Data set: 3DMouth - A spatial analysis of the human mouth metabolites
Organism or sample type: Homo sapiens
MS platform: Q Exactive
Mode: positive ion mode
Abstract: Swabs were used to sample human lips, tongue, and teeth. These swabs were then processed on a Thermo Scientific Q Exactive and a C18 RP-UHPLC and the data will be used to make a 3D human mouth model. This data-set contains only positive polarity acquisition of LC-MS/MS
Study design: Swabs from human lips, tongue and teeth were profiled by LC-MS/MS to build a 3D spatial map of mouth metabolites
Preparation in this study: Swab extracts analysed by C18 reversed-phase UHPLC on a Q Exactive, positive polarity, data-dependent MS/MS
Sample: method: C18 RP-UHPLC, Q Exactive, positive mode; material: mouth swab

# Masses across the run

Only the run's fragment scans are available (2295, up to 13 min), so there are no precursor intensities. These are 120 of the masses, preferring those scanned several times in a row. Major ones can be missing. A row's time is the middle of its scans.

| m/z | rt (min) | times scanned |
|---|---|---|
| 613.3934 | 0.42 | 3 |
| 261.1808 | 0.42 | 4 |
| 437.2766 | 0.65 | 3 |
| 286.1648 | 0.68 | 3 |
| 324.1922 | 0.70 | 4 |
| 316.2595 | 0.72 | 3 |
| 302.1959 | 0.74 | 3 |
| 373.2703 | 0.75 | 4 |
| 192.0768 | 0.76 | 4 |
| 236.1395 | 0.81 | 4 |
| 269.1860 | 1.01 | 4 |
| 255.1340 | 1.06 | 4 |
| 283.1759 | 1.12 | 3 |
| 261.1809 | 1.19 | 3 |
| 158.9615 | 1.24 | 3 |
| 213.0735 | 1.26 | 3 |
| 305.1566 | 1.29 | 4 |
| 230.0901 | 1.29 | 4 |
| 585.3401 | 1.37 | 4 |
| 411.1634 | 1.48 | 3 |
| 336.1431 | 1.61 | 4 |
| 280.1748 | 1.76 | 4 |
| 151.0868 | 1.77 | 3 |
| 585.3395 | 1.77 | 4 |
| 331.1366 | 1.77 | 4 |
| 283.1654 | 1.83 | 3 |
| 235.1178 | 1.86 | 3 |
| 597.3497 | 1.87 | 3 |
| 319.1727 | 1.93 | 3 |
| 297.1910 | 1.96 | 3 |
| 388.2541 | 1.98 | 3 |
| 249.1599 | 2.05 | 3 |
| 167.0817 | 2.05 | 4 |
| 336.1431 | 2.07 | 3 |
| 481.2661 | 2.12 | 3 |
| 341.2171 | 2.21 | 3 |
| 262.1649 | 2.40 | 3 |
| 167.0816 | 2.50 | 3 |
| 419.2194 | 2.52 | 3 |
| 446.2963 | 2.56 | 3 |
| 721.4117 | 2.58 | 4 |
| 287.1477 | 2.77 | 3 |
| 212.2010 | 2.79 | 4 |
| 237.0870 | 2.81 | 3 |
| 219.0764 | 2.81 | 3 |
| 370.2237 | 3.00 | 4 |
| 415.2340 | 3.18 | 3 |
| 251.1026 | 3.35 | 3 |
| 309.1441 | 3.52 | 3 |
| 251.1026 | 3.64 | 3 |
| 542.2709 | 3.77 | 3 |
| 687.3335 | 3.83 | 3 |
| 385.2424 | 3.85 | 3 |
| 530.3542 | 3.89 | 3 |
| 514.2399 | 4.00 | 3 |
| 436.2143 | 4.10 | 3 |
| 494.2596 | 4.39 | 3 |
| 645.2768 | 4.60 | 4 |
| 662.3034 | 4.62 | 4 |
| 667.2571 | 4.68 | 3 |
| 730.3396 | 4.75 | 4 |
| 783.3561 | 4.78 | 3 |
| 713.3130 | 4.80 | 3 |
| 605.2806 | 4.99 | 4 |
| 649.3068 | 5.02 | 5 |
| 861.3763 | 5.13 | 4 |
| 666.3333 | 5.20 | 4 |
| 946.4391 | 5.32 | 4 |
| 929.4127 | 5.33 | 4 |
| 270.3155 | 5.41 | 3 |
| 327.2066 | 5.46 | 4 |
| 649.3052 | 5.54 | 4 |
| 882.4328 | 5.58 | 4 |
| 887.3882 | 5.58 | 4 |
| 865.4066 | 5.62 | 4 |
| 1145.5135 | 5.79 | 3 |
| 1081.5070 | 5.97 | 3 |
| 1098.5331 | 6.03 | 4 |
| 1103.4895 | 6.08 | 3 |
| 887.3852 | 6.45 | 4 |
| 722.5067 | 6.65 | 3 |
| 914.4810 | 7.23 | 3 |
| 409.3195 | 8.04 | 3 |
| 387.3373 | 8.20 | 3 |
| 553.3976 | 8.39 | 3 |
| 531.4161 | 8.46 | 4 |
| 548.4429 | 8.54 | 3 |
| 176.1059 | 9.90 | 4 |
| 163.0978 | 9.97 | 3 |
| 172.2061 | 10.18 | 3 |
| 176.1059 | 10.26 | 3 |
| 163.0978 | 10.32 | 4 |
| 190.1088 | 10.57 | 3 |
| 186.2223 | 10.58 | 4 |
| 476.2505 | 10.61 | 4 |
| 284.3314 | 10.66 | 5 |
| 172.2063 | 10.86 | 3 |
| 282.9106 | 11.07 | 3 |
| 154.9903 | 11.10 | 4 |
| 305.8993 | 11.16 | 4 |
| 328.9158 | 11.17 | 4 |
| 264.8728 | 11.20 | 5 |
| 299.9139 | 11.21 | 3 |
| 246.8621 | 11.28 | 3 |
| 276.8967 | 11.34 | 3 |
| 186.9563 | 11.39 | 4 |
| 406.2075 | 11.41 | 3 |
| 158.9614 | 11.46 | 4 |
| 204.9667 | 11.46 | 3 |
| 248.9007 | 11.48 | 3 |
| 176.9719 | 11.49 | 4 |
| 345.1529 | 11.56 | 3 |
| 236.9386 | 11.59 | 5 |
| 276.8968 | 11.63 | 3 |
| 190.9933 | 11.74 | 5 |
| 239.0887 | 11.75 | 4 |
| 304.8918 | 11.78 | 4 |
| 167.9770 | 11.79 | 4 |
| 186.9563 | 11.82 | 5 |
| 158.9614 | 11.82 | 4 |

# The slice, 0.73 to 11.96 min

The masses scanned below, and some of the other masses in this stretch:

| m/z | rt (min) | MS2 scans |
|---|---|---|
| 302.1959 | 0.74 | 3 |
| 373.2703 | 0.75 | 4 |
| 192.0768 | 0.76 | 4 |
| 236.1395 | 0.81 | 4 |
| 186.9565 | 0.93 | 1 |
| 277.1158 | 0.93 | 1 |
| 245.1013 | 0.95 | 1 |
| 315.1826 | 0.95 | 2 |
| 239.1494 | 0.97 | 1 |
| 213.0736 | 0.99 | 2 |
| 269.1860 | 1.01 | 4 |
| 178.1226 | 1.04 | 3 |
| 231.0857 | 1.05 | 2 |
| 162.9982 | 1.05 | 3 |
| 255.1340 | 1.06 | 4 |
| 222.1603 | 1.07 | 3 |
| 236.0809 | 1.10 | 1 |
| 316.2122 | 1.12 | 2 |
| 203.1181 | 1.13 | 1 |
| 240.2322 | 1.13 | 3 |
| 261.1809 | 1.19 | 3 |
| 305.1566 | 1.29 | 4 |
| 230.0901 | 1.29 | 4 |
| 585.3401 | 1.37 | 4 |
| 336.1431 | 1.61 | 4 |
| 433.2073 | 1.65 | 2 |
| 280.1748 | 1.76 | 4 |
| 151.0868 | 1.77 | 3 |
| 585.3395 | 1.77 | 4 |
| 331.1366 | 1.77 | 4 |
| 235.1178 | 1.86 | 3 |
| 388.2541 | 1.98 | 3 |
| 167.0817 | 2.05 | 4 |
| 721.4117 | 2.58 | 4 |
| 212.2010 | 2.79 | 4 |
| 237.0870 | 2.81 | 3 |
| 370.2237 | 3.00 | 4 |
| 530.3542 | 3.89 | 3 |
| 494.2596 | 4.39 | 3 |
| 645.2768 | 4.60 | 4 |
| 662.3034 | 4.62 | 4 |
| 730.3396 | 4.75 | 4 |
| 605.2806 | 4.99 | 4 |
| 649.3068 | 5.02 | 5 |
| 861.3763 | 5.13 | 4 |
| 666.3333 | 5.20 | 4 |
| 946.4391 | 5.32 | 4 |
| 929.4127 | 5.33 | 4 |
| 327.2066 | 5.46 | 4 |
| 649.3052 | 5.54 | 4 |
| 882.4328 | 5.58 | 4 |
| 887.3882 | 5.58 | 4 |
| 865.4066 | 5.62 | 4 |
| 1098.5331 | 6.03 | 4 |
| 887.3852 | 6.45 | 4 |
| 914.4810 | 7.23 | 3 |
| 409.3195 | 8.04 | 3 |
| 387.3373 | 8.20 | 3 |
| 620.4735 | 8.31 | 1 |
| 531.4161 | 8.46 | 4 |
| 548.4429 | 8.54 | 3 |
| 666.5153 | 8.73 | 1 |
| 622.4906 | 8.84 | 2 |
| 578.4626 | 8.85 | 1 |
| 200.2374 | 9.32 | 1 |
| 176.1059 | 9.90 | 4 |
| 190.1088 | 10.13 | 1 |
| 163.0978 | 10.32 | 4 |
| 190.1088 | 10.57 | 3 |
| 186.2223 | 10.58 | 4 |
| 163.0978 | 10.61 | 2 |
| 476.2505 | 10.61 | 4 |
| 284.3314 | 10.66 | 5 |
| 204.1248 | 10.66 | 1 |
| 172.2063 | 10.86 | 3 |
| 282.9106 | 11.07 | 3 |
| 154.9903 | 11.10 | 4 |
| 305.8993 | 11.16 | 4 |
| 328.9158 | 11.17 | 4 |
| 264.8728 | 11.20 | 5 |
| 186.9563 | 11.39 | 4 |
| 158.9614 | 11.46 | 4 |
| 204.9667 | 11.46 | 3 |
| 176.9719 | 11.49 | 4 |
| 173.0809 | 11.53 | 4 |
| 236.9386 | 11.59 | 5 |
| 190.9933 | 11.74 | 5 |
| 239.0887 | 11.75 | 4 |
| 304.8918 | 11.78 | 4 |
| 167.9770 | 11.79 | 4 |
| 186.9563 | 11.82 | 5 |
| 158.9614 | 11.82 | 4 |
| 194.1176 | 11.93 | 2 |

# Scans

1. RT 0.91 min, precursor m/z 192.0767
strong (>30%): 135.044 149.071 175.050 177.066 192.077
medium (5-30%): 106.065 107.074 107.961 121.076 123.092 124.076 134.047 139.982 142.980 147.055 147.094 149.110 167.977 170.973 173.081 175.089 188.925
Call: C9H10N3O2+; most likely C9H9N3O2 as [M+H]+. No structure assigned.
Assigned peaks:
  192.077 C9H10N3O2+ precursor
  175.050 C9H7N2O2+ loss of NH3
  149.071 C8H9N2O+ loss of HNCO
  147.055 C8H7N2O+ loss of CH3NO
  135.044 C8H7O2+ loss of CH3N3
  124.076 C7H10NO+ loss of C2N2O
  121.076 C7H9N2+ loss of C2HNO2
  106.065 C7H8N+ loss of C2H2N2O2

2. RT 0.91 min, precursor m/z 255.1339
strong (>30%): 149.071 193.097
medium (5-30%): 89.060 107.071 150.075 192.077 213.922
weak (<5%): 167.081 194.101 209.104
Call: [M+H]+ of C12H18N2O4; a weak lead is Cc1ccc(NC(=O)OCCOCCO)cc1N or something close to it.
Chance of each structure for C12H18N2O4 [M+H]+:
  Cc1ccc(NC(=O)OCCOCCO)cc1N: 0.39
  Cc1ccc(N)cc1NC(=O)OCCOCCO: 0.21
  Cc1c(N)cccc1NC(=O)OCCOCCO: 0.15
  not listed: 0.25
Assigned peaks:
  193.097 C10H13N2O2+ loss of C2H6O2
  167.081 C8H11N2O2+ loss of C4H8O2
  149.071 C8H9N2O+
  107.071 C4H11O3+
  89.060 C4H9O2+

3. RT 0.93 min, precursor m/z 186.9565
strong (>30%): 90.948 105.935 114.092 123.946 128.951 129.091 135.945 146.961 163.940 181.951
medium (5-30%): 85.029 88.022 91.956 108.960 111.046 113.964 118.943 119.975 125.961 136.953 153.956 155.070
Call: Reads as inorganic or metal-containing ion.

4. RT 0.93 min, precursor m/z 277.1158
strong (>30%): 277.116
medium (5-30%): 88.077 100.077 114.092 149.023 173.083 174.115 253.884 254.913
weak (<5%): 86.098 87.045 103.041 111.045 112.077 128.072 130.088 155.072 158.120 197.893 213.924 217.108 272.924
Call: [M+Na]+ of C12H18N2O4; a weak lead is Cc1ccc(NC(=O)OCCOCCO)cc1N or something close to it. This ion alone may not settle the call.
Assigned peaks:
  277.116 C12H18N2NaO4+ precursor
  158.120 C8H16NO2+
  130.088 C6H12NO2+
  128.072 C6H10NO2+
  114.092 C6H12NO+
  112.077 C6H10NO+
  111.045 C6H7O2+
  100.077 C5H10NO+
  88.077 C4H10NO+
  87.045 C4H7O2+
  86.098 C5H12N+

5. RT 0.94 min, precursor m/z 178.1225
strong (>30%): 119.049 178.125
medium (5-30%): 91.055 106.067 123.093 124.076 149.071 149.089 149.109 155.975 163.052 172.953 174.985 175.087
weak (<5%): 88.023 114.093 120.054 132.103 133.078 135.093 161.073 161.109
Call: The ion is C11H16NO+.

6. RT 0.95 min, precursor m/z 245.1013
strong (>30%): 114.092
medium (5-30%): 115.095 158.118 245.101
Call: Best ion formula, uncertain: C10H14N4NaO2+. A better scan would help confirm this.
Assigned peaks:
  245.101 C10H14N4NaO2+ precursor
  114.092 C6H12NO+

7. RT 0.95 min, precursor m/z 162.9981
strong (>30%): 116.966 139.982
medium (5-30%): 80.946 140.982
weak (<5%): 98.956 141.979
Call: Reads as inorganic or metal-containing ion.

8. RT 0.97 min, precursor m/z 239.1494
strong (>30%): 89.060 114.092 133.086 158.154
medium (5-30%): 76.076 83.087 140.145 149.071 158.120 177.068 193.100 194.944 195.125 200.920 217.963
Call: Best ion formula, uncertain: C10H23O6+. Some main peaks are unassigned, so the spectrum may be mixed.

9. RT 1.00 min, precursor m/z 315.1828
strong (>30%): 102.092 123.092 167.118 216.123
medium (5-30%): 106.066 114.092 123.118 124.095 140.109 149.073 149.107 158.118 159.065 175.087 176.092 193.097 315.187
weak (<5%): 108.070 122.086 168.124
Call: Best ion formula, uncertain: C16H27O6+. This spectrum alone may not be enough to confirm it. Some main peaks are unassigned, so the spectrum may be mixed.

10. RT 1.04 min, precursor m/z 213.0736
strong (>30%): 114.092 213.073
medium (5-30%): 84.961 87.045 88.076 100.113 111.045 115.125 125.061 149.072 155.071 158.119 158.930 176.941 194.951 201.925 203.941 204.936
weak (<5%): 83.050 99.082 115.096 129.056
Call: Best ion formula, uncertain: C8H14NaO5+. A better scan would help confirm this. Some main peaks are unassigned, so the spectrum may be mixed.

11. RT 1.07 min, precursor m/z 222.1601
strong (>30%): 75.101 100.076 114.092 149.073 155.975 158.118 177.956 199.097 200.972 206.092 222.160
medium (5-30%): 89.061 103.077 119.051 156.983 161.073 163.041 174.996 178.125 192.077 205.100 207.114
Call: C12H20N3O+; most likely C12H19N3O as [M+H]+. No structure assigned. Some main peaks are unassigned, so the spectrum may be mixed.

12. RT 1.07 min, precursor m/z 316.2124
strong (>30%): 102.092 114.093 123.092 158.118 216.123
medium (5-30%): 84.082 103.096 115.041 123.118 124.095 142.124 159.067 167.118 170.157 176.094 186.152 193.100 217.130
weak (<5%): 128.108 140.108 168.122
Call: Tentative formulas, best first: C16H30NO5+, score 0.49. Small ions: 170.157 C10H20NO+, 123.118 C9H15+, 84.082 C5H10N+.

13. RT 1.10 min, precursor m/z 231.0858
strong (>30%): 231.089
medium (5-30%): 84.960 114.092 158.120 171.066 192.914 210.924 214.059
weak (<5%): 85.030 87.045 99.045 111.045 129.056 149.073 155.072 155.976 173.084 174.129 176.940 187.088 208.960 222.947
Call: C9H12N4NaO2+; most likely C9H12N4O2 as [M+Na]+. No structure assigned.
Assigned peaks:
  231.089 C9H12N4NaO2+ precursor
  214.059 C9H9N3NaO2+ loss of NH3
  171.066 C7H8N4Na+ loss of C2H4O2
  149.073 C8H9N2O+ loss of CH3N2NaO
  114.092 C6H12NO+
  111.045 C6H7O2+
  99.045 C5H7O2+
  87.045 C4H7O2+
  85.030 C4H5O2+

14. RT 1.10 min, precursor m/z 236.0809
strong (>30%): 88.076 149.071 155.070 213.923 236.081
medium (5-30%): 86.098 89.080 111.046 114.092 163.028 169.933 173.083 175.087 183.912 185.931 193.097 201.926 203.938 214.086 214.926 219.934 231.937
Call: Small ions: 88.076 C4H10NO+, 86.098 C5H12N+.

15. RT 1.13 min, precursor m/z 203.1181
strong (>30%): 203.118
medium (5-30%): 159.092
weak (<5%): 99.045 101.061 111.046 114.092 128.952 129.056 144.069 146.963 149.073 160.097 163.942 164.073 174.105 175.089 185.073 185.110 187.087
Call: Best ion formula, uncertain: C12H15N2O+.
Assigned peaks:
  203.118 C12H15N2O+ precursor
  187.087 C11H11N2O+ loss of CH4
  185.110 C12H13N2+ loss of H2O
  175.089 C10H11N2O+ loss of C2H4
  159.092 C10H11N2+ loss of C2H4O
  149.073 C8H9N2O+ loss of C4H6
  114.092 C6H12NO+ loss of C6H3N

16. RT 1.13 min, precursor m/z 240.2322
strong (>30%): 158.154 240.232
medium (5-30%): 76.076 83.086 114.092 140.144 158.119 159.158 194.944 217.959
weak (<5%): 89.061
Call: C15H30NO+; most likely C15H29NO as [M+H]+. No structure assigned.
Chance of each structure for C15H29NO [M+H]+:
  1-(dicyclohexylamino)propan-2-ol, CC(O)CN(C1CCCCC1)C1CCCCC1: 0.10
  not listed: 0.90
Assigned peaks:
  240.232 C15H30NO+ precursor
  158.154 C9H20NO+ loss of C6H10
  140.144 C9H18N+
  114.092 C6H12NO+
  83.086 C6H11+
  76.076 C3H10NO+

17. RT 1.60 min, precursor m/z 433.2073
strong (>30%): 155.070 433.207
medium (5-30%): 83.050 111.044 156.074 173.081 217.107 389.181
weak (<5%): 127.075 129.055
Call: [M+H]+ of C20H32O10; best candidate, uncertain: 1,4,7,14,17,20-hexaoxacyclohexacosane-8,13,21,26-tetrone, O=C1CCCCC(=O)OCCOCCOC(=O)CCCCC(=O)OCCOCCO1. Class: Carboxylic acids and derivatives.
Chance of each structure for C20H32O10 [M+H]+:
  1,4,7,14,17,20-hexaoxacyclohexacosane-8,13,21,26-tetrone, O=C1CCCCC(=O)OCCOCCOC(=O)CCCCC(=O)OCCOCCO1: 0.67
  not listed: 0.33
Assigned peaks:
  433.207 C20H33O10+ precursor
  389.181 C18H29O9+ loss of C2H4O
  217.107 C10H17O5+
  129.055 C6H9O3+
  127.075 C7H11O2+
  111.044 C6H7O2+
  83.050 C5H7O+

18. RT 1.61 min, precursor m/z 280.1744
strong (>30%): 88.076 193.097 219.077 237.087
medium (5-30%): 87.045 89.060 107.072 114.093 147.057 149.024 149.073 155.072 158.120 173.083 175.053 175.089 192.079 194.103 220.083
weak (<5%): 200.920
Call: Best ion formula, uncertain: C12H26NO6+. A better scan would help confirm this.
Assigned peaks:
  158.120 C8H16NO2+
  107.072 C4H11O3+
  89.060 C4H9O2+
  87.045 C4H7O2+

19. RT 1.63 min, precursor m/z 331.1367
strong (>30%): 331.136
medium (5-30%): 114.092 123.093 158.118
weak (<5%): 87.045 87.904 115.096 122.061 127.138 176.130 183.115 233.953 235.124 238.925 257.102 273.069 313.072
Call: Best ion formula, uncertain: C13H24NaO8+. This ion alone may not settle the call.

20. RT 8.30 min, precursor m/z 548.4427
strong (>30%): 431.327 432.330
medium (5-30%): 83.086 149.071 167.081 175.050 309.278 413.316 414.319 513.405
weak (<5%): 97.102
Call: C32H58N3O4+; most likely C32H54N2O4 as [M+NH4]+. No structure assigned.
Assigned peaks:
  513.405 C32H53N2O3+ loss of H2O + NH3
  431.327 C26H43N2O3+
  309.278 C20H37O2+
  175.050 C9H7N2O2+
  167.081 C8H11N2O2+
  149.071 C8H9N2O+
  97.102 C7H13+
  83.086 C6H11+

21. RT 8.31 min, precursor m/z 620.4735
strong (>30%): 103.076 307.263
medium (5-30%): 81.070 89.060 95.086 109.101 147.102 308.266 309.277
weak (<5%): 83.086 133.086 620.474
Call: C33H66NO9+; most likely C33H62O9 as [M+NH4]+. No structure assigned.
Chance of each structure for C33H62O9 [M+NH4]+:
  CCCCCC=CCC=CCCCCCCCC(=O)OCCOCCOCCOCCOCCOCCOCCOC (in silico): 0.13
  not listed: 0.87
Assigned peaks:
  620.474 C33H66NO9+ precursor
  309.277 C20H37O2+
  307.263 C20H35O2+
  147.102 C7H15O3+
  109.101 C8H13+
  103.076 C5H11O2+
  95.086 C7H11+
  83.086 C6H11+
  81.070 C6H9+

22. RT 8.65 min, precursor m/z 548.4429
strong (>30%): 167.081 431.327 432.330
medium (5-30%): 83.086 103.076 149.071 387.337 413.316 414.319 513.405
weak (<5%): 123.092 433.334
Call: C32H58N3O4+; most likely C32H54N2O4 as [M+NH4]+. No structure assigned.
Assigned peaks:
  513.405 C32H53N2O3+ loss of H2O + NH3
  431.327 C26H43N2O3+
  387.337 C25H43N2O+
  167.081 C8H11N2O2+
  149.071 C8H9N2O+
  123.092 C7H11N2+
  103.076 C5H11O2+
  83.086 C6H11+

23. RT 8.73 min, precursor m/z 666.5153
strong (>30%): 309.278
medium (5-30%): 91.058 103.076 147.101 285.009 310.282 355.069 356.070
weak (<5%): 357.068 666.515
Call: C35H72NO10+; most likely C35H68O10 as [M+NH4]+. No structure assigned.
Chance of each structure for C35H68O10 [M+NH4]+:
  CCCCCCCCC=CCCCCCCCC(=O)OCCOCCOCCOCCOCCOCCOCCOCCOC (in silico): 0.14
  not listed: 0.86
Assigned peaks:
  666.515 C35H72NO10+ precursor
  309.278 C20H37O2+
  147.101 C7H15O3+
  103.076 C5H11O2+

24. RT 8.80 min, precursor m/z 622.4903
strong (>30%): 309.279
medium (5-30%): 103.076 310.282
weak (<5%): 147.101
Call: C33H68NO9+; most likely C33H64O9 as [M+NH4]+. No structure assigned.
Chance of each structure for C33H64O9 [M+NH4]+:
  CCCCCCCCC=CCCCCCCCC(=O)OCCOCCOCCOCCOCCOCCOCCOC (in silico): 0.17
  not listed: 0.83
Assigned peaks:
  309.279 C20H37O2+
  147.101 C7H15O3+
  103.076 C5H11O2+

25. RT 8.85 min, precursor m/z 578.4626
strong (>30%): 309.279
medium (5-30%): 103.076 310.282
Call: C31H64NO8+; most likely C31H60O8 as [M+NH4]+. No structure assigned.
Chance of each structure for C31H60O8 [M+NH4]+:
  CCCCCCCCC=CCCCCCCCC(=O)OCCOCCOCCOCCOCCOCCOC (in silico): 0.17
  not listed: 0.83
Assigned peaks:
  309.279 C20H37O2+
  103.076 C5H11O2+

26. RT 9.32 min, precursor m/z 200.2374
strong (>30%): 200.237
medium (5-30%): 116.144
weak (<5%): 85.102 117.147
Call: The ion is C13H30N+.
Assigned peaks:
  200.237 C13H30N+ precursor
  116.144 C7H18N+ loss of C6H12
  85.102 C6H13+

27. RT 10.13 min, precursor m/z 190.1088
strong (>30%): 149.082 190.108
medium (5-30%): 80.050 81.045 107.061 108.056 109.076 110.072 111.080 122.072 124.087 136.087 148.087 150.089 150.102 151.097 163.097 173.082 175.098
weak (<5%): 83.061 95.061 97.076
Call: The ion is C9H12N5+.
Assigned peaks:
  190.108 C9H12N5+ precursor
  163.097 C8H11N4+ loss of HCN
  151.097 C7H11N4+ loss of C2HN
  150.102 C8H12N3+ loss of CN2
  149.082 C7H9N4+ loss of C2H3N
  148.087 C8H10N3+ loss of CH2N2
  136.087 C7H10N3+ loss of C2H2N2
  124.087 C6H10N3+ loss of C3H2N2
  122.072 C6H8N3+ loss of C3H4N2
  110.072 C5H8N3+ loss of C4H4N2
  109.076 C6H9N2+ loss of C3H3N3
  108.056 C5H6N3+ loss of C4H6N2
  107.061 C6H7N2+ loss of C3H5N3
  97.076 C5H9N2+ loss of C4H3N3
  95.061 C5H7N2+ loss of C4H5N3
  83.061 C4H7N2+
  81.045 C4H5N2+
  80.050 C5H6N+

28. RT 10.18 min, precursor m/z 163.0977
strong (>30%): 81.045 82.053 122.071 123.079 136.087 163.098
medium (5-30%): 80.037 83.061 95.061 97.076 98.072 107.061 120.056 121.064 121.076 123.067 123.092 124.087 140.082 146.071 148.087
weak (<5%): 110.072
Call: The ion is C8H11N4+.
Assigned peaks:
  163.098 C8H11N4+ precursor
  146.071 C8H8N3+ loss of NH3
  136.087 C7H10N3+ loss of HCN
  124.087 C6H10N3+ loss of C2HN
  123.092 C7H11N2+ loss of CN2
  123.067 C5H7N4+ loss of C3H4
  122.071 C6H8N3+ loss of C2H3N
  121.076 C7H9N2+ loss of CH2N2
  120.056 C6H6N3+ loss of C2H5N
  110.072 C5H8N3+ loss of C3H3N
  107.061 C6H7N2+ loss of C2H4N2
  98.072 C4H8N3+ loss of C4H3N
  97.076 C5H9N2+ loss of C3H2N2
  95.061 C5H7N2+ loss of C3H4N2
  83.061 C4H7N2+ loss of C4H4N2
  81.045 C4H5N2+ loss of C4H6N2

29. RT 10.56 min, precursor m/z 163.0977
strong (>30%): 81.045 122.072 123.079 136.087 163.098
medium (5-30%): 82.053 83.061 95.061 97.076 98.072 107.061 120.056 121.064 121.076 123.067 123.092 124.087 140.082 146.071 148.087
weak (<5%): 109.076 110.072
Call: The ion is C8H11N4+.
Assigned peaks:
  163.098 C8H11N4+ precursor
  146.071 C8H8N3+ loss of NH3
  136.087 C7H10N3+ loss of HCN
  124.087 C6H10N3+ loss of C2HN
  123.092 C7H11N2+ loss of CN2
  123.067 C5H7N4+ loss of C3H4
  122.072 C6H8N3+ loss of C2H3N
  121.076 C7H9N2+ loss of CH2N2
  120.056 C6H6N3+ loss of C2H5N
  110.072 C5H8N3+ loss of C3H3N
  109.076 C6H9N2+ loss of C2H2N2
  107.061 C6H7N2+ loss of C2H4N2
  98.072 C4H8N3+ loss of C4H3N
  97.076 C5H9N2+ loss of C3H2N2
  95.061 C5H7N2+ loss of C3H4N2
  83.061 C4H7N2+ loss of C4H4N2
  81.045 C4H5N2+ loss of C4H6N2

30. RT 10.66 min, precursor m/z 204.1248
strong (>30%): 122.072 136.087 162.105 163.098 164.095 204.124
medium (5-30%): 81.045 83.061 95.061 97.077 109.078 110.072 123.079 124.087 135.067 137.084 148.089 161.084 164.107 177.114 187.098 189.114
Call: The ion is C10H14N5+.
Assigned peaks:
  204.124 C10H14N5+ precursor
  187.098 C10H11N4+ loss of NH3
  164.095 C7H10N5+ loss of C3H4
  163.098 C8H11N4+ loss of C2H3N
  162.105 C9H12N3+ loss of CH2N2
  161.084 C8H9N4+ loss of C2H5N
  148.089 C8H10N3+ loss of C2H4N2
  137.084 C6H9N4+ loss of C4H5N
  136.087 C7H10N3+ loss of C3H4N2
  135.067 C6H7N4+ loss of C4H7N
  124.087 C6H10N3+ loss of C4H4N2
  122.072 C6H8N3+ loss of C4H6N2
  110.072 C5H8N3+ loss of C5H6N2
  109.078 C6H9N2+ loss of C4H5N3
  97.077 C5H9N2+
  95.061 C5H7N2+
  83.061 C4H7N2+
  81.045 C4H5N2+

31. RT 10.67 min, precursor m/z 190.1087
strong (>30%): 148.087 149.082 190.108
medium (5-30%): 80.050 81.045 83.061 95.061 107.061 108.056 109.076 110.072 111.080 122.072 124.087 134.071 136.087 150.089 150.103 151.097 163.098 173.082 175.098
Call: The ion is C9H12N5+.
Assigned peaks:
  190.108 C9H12N5+ precursor
  163.098 C8H11N4+ loss of HCN
  151.097 C7H11N4+ loss of C2HN
  150.103 C8H12N3+ loss of CN2
  149.082 C7H9N4+ loss of C2H3N
  148.087 C8H10N3+ loss of CH2N2
  136.087 C7H10N3+ loss of C2H2N2
  134.071 C7H8N3+ loss of C2H4N2
  124.087 C6H10N3+ loss of C3H2N2
  122.072 C6H8N3+ loss of C3H4N2
  110.072 C5H8N3+ loss of C4H4N2
  109.076 C6H9N2+ loss of C3H3N3
  108.056 C5H6N3+ loss of C4H6N2
  107.061 C6H7N2+ loss of C3H5N3
  95.061 C5H7N2+ loss of C4H5N3
  83.061 C4H7N2+
  81.045 C4H5N2+
  80.050 C5H6N+

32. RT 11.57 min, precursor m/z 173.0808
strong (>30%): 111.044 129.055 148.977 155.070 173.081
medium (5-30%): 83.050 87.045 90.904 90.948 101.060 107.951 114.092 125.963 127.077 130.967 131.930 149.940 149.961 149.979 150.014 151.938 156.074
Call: The ion is C8H13O4+. May be an in-source fragment.
Assigned peaks:
  129.055 C6H9O3+ loss of C2H4O
  127.077 C7H11O2+ loss of CH2O2
  111.044 C6H7O2+ loss of C2H6O2
  101.060 C5H9O2+ loss of C3H4O2
  87.045 C4H7O2+ loss of C4H6O2
  83.050 C5H7O+ loss of C3H6O3

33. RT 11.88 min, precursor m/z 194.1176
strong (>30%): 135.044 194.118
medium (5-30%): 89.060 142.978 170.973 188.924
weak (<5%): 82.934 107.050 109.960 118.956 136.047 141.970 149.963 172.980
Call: The ion is C11H16NO2+.
Assigned peaks:
  194.118 C11H16NO2+ precursor
  135.044 C8H7O2+ loss of C3H9N
  107.050 C7H7O+ loss of C4H9NO

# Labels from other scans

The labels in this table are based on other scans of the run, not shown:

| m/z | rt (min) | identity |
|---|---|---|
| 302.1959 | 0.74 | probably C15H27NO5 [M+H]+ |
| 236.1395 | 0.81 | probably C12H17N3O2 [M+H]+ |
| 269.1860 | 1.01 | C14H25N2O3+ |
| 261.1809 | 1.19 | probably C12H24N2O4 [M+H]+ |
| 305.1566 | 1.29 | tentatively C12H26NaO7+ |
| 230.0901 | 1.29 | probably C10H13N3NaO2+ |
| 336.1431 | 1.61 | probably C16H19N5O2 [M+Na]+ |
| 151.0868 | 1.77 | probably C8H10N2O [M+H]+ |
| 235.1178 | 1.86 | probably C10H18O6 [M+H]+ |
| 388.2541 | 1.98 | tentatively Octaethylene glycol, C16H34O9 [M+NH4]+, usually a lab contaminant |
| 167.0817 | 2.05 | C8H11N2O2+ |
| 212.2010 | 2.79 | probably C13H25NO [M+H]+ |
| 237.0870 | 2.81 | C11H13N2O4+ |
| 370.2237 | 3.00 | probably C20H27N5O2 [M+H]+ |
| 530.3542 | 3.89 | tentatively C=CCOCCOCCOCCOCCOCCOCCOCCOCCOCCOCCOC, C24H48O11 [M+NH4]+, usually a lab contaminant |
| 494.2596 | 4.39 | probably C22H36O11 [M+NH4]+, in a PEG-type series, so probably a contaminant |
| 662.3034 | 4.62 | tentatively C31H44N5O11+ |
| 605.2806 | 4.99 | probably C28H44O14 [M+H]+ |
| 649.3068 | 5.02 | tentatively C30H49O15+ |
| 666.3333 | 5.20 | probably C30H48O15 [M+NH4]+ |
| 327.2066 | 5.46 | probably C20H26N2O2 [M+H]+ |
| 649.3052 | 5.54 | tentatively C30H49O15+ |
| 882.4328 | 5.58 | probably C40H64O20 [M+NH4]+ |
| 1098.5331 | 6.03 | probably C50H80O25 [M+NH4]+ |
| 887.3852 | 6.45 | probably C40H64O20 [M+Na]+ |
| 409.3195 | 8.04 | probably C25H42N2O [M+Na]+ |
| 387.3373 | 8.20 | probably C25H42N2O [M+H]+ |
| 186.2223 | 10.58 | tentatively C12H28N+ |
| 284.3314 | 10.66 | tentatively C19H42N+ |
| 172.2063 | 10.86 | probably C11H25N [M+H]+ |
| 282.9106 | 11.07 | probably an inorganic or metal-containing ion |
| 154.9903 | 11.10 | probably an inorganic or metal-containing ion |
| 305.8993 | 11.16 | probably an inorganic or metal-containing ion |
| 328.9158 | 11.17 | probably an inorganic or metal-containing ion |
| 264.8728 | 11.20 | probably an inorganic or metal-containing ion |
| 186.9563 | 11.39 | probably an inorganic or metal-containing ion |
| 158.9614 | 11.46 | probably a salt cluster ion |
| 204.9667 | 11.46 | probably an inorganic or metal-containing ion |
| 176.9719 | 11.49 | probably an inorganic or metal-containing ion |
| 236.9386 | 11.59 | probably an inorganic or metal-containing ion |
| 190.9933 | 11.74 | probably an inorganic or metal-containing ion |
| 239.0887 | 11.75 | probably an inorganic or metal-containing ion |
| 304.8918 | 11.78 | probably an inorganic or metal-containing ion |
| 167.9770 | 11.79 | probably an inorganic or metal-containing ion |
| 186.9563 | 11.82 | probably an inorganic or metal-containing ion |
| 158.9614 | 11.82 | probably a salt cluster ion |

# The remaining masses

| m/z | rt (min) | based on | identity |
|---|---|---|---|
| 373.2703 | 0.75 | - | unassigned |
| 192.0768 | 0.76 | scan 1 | probably C9H9N3O2 [M+H]+ |
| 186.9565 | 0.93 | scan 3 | probably an inorganic or metal-containing ion |
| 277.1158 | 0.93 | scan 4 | tentatively Cc1ccc(NC(=O)OCCOCCO)cc1N or an isomer, C12H18N2O4 [M+Na]+ |
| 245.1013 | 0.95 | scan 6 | tentatively C10H14N4NaO2+ |
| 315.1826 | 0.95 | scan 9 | tentatively C16H27O6+ (the spectrum may be mixed) |
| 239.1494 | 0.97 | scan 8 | tentatively C10H23O6+ (the spectrum may be mixed) |
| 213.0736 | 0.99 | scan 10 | tentatively C8H14NaO5+ (the spectrum may be mixed) |
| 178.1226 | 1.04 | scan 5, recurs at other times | probably C11H16NO+ (perhaps background, or a peak's tail) |
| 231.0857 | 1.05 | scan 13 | probably C9H12N4O2 [M+Na]+ |
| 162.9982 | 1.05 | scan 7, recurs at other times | probably an inorganic or metal-containing ion (perhaps background, or a peak's tail) |
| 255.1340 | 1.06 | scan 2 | tentatively Cc1ccc(NC(=O)OCCOCCO)cc1N or an isomer, C12H18N2O4 [M+H]+ |
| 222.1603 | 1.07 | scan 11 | probably C12H19N3O [M+H]+ (the spectrum may be mixed) |
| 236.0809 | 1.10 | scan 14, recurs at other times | unassigned (perhaps background, or a peak's tail) |
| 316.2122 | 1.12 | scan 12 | unassigned |
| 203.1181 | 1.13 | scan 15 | tentatively C12H15N2O+ |
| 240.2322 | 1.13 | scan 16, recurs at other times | probably C15H29NO [M+H]+ (perhaps background, or a peak's tail) |
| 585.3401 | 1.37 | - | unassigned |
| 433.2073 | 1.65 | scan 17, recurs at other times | tentatively 1,4,7,14,17,20-hexaoxacyclohexacosane-8,13,21,26-tetrone, C20H32O10 [M+H]+, usually a lab contaminant (perhaps background, or a peak's tail) |
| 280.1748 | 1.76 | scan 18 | tentatively C12H26NO6+ |
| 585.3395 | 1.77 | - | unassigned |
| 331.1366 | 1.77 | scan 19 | tentatively C13H24NaO8+ |
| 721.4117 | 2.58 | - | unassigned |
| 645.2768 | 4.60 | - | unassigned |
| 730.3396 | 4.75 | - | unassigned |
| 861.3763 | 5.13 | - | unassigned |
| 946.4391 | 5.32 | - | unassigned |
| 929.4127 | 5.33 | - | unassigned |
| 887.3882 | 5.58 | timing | probably [M+Na]+ of the molecule that gives 882.4328 (C40H64O20) |
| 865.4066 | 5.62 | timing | probably [M+H]+ of the molecule that gives 882.4328 (C40H64O20) |
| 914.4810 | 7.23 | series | probably an ethoxylated polymer, one of a series 44.026 Da apart in neutral mass |
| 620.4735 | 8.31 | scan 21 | probably C33H62O9 [M+NH4]+ |
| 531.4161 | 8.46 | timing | probably [M+H]+ of the molecule that gives 548.4429 (C32H54N2O4) |
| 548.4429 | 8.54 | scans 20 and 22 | probably C32H54N2O4 [M+NH4]+ |
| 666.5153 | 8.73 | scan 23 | probably C35H68O10 [M+NH4]+ |
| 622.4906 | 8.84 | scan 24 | probably C33H64O9 [M+NH4]+ |
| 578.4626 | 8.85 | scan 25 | probably C31H60O8 [M+NH4]+ |
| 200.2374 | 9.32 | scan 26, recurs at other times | C13H30N+ (perhaps background, or a peak's tail) |
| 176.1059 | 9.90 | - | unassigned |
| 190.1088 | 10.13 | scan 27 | C9H12N5+ |
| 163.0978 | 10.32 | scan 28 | C8H11N4+ |
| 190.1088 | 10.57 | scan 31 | C9H12N5+ |
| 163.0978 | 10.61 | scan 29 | C8H11N4+ |
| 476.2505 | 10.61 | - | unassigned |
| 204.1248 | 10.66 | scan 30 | C10H14N5+ |
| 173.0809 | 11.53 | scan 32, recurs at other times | C8H13O4+ (perhaps background, or a peak's tail) |
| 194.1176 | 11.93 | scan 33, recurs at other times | C11H16NO2+ (perhaps background, or a peak's tail) |

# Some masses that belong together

- At 5.58 min, 3 masses probably come from one molecule, C40H64O20: 882.4328 [M+NH4]+, 865.4066 [M+H]+ and 887.3882 [M+Na]+.
- At 8.54 min, 2 masses probably come from one molecule, C32H54N2O4: 548.4429 [M+NH4]+ and 531.4161 [M+H]+.